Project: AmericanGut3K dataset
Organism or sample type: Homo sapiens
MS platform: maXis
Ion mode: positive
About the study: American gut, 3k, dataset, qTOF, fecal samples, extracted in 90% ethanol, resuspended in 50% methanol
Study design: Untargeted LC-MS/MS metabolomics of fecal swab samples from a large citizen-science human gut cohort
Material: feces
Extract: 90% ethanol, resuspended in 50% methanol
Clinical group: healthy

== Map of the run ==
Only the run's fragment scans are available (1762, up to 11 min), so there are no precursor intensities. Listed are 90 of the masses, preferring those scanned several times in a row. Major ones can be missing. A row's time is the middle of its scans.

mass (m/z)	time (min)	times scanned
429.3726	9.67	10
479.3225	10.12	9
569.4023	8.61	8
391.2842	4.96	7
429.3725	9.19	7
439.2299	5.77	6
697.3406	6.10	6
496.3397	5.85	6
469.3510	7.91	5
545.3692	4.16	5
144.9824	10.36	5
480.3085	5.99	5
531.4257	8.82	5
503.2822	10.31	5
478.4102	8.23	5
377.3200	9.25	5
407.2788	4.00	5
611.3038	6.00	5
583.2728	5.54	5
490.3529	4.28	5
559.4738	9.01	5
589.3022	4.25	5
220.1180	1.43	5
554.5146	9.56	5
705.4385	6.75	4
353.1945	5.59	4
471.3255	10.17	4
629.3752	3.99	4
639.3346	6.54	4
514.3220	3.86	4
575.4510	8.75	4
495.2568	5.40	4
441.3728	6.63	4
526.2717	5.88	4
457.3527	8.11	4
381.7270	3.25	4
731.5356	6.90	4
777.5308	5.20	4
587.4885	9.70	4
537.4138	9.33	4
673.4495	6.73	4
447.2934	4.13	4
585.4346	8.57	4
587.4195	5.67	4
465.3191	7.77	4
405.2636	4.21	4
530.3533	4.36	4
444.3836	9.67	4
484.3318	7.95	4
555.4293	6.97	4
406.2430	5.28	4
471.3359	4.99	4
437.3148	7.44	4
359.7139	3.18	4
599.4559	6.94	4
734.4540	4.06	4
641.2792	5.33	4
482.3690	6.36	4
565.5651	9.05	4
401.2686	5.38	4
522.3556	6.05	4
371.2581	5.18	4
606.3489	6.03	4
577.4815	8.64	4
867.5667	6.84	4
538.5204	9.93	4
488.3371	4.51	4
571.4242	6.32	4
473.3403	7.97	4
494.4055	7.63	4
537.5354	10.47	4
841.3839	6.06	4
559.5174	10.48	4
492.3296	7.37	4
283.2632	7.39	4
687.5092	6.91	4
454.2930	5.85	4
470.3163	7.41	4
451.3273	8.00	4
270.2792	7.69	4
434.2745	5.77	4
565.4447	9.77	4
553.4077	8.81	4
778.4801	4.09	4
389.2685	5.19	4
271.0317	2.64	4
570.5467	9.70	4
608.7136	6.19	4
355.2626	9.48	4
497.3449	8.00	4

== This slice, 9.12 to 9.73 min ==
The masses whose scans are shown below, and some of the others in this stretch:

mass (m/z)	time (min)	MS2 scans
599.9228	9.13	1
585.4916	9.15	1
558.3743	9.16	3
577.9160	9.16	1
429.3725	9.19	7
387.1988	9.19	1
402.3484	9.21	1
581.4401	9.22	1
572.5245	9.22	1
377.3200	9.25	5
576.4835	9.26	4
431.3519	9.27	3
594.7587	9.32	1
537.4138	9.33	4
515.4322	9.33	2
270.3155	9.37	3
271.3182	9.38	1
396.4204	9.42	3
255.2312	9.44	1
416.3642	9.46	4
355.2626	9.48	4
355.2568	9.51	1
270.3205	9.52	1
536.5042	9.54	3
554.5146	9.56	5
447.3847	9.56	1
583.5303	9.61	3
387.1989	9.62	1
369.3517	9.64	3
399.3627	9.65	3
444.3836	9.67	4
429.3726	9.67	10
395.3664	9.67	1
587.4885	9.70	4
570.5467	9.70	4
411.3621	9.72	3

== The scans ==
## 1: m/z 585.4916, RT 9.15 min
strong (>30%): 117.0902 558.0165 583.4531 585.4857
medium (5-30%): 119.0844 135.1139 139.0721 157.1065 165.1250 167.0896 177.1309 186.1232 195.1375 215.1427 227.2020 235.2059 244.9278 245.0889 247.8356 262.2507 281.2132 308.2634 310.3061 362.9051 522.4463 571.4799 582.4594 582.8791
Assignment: Best ion formula, uncertain: C38H65O4+. A better scan would help confirm this. Some main peaks are unassigned, so the spectrum may be mixed.

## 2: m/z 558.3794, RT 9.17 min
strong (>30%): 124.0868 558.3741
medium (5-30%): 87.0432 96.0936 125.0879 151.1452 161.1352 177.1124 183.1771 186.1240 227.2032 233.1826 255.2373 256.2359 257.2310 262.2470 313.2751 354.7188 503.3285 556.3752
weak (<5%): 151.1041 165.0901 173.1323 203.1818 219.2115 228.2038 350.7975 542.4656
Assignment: Low-mass fragments fit 173.1323 C13H17+, 87.0432 C4H7O2+.

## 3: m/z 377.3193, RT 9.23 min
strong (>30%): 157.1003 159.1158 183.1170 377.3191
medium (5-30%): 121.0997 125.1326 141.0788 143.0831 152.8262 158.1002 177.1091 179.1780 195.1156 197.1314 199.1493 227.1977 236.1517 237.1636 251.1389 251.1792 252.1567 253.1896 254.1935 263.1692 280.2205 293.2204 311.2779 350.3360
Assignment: Best ion formula, uncertain: C28H41+.
Assigned peaks: 377.3191 precursor | 251.1792 C19H23+ | 237.1636 C18H21+ | 197.1314 C15H17+ | 195.1156 C15H15+ | 183.1170 C14H15+ | 179.1780 C13H23+ | 159.1158 C12H15+ | 157.1003 C12H13+ | 125.1326 C9H17+

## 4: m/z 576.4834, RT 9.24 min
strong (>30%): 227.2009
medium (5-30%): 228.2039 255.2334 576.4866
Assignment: Best ion formula, uncertain: C32H66NO7+. A better scan would help confirm this.
Assigned peaks: 576.4866 precursor | 227.2009 C14H27O2+

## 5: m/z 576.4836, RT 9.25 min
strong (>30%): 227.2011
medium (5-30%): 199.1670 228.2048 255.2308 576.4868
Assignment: Best ion formula, uncertain: C32H66NO7+. A better scan would help confirm this.
Assigned peaks: 576.4868 precursor | 255.2308 C16H31O2+ | 227.2011 C14H27O2+

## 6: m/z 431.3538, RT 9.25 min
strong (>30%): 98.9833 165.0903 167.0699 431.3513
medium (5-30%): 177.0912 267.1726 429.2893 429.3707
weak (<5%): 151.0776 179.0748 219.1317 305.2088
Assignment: Best ion formula, uncertain: C28H47O3+. A better scan would help confirm this. Some main peaks are unassigned, so the spectrum may be mixed.

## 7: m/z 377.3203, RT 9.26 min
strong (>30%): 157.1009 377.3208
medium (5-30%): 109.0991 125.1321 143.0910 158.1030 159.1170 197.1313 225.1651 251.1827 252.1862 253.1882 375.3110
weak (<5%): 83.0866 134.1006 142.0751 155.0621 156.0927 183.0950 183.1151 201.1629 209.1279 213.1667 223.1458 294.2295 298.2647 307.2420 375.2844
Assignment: Best ion formula, uncertain: C28H41+.

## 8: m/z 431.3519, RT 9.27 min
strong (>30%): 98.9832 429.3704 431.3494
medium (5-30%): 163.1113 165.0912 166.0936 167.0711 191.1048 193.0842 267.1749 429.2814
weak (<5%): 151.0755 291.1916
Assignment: Best ion formula, uncertain: C28H47O3+. A better scan would help confirm this. Some main peaks are unassigned, so the spectrum may be mixed.

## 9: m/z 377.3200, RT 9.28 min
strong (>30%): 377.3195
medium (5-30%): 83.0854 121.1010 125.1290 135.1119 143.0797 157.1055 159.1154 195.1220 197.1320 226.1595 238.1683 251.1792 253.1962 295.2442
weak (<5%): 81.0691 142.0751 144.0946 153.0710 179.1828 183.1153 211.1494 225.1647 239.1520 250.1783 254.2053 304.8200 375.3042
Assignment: Best ion formula, uncertain: C28H41+. A better scan would help confirm this.

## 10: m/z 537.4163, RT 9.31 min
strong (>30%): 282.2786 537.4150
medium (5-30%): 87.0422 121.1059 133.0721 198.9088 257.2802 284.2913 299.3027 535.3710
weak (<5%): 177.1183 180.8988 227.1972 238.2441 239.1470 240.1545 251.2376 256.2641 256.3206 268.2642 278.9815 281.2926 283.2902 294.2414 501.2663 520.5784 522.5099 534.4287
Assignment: Unassigned.

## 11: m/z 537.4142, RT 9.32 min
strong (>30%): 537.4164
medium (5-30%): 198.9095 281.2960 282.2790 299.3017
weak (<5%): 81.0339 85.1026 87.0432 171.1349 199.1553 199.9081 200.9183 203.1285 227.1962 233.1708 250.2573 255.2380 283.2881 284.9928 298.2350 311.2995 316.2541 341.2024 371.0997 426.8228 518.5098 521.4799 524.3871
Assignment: Low-mass fragments fit 87.0432 C4H7O2+, 81.0339 C5H5O+.

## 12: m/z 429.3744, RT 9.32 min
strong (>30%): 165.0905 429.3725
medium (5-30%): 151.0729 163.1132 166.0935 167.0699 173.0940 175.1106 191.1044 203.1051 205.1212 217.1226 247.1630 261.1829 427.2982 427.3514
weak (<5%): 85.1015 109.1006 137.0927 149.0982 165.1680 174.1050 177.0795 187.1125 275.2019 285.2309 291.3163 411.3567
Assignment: Best ion formula, uncertain: C29H49O2+.
Assigned peaks: 429.3725 precursor | 261.1829 C17H25O2+ | 217.1226 C14H17O2+ | 205.1212 C13H17O2+ | 203.1051 C13H15O2+ | 187.1125 C13H15O+ | 175.1106 C12H15O+ | 165.0905 C10H13O2+ | 109.1006 C8H13+ | 85.1015 C6H13+

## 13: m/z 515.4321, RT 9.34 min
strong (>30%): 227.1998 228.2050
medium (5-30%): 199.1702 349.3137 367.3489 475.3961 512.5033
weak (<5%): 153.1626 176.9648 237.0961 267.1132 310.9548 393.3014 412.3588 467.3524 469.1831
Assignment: Likely formula C30H58O6 ([M+H]+, ion C30H59O6+). A better scan would help confirm this.
Assigned peaks: 475.3961 C27H55O6+ (C3H4 lost) | 227.1998 C14H27O2+ | 153.1626 C11H21+
Possible structures for C30H58O6 [M+H]+ (probability): 2-[2-(2-dodecanoyloxyethoxy)ethoxy]ethyl dodecanoate, CCCCCCCCCCCC(=O)OCCOCCOCCOC(=O)CCCCCCCCCCC, p=36% | none of these, p=64%

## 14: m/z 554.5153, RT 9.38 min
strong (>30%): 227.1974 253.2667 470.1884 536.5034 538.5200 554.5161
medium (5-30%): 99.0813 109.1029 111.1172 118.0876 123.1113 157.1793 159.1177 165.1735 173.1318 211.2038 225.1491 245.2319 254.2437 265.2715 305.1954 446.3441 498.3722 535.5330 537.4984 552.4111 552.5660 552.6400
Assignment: Best ion formula, uncertain: C34H68NO4+.

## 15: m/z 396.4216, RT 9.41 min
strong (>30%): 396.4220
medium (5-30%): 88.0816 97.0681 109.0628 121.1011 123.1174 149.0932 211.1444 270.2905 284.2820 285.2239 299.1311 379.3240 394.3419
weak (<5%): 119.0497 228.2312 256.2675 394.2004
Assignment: Best ion formula, uncertain: C26H54NO+. A better scan would help confirm this.

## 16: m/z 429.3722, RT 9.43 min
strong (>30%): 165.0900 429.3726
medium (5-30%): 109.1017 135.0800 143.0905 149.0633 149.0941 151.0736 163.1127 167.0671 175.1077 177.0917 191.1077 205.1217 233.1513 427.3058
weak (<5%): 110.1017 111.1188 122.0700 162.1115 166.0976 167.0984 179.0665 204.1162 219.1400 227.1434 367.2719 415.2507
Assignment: Composition C29H49O2+; not identified further. A better scan would help confirm this.
Assigned peaks: 429.3726 precursor | 227.1434 C16H19O+ | 205.1217 C13H17O2+ | 177.0917 C11H13O2+ | 165.0900 C10H13O2+ | 135.0800 C9H11O+ | 109.1017 C8H13+

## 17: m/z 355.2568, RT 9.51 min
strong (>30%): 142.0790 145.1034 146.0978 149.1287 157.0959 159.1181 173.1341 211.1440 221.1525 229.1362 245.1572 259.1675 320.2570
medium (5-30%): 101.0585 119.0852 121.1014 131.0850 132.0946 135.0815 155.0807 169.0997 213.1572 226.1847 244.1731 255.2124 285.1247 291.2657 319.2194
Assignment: Low-mass fragments fit 131.0850 C10H11+, 121.1014 C9H13+, 119.0852 C9H11+.

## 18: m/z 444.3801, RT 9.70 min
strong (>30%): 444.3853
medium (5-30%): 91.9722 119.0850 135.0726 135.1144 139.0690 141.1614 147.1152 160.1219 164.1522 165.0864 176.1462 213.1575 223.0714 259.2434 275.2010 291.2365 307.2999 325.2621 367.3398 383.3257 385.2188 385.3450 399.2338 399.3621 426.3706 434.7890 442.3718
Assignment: Best ion formula, uncertain: C29H50NO2+. A better scan would help confirm this.

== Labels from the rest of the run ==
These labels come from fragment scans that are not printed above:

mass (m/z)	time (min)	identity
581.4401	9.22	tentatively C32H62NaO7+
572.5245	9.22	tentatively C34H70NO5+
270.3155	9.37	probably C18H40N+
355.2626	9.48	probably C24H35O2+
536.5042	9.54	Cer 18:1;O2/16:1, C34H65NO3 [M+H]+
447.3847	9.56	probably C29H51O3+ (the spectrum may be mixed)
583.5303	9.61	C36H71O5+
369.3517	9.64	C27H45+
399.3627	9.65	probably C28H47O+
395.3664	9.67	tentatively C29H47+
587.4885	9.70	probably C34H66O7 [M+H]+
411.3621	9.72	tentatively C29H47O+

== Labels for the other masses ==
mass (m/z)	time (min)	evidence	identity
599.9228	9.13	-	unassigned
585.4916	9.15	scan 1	tentatively C38H65O4+ (the spectrum may be mixed)
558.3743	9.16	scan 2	unassigned
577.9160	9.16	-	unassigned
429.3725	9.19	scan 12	tentatively C29H49O2+
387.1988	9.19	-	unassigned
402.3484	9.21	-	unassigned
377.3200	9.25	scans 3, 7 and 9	tentatively C28H41+
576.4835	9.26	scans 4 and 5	tentatively C32H66NO7+
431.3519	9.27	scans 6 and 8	tentatively C28H47O3+ (the spectrum may be mixed)
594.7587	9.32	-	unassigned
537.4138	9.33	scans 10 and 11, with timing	probably [M+Na]+ of the molecule that gives 515.4322 (C30H58O6)
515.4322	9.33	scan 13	probably C30H58O6 [M+H]+
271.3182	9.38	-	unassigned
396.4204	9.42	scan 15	tentatively C26H54NO+
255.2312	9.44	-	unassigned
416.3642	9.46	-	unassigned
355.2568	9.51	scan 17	unassigned
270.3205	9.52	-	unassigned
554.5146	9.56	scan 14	tentatively C34H68NO4+
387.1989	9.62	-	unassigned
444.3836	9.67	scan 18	tentatively C29H50NO2+
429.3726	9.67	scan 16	probably C29H49O2+
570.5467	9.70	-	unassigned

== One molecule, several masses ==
- At 9.33 min, 2 masses probably come from one molecule, C30H58O6: 515.4322 [M+H]+ and 537.4138 [M+Na]+.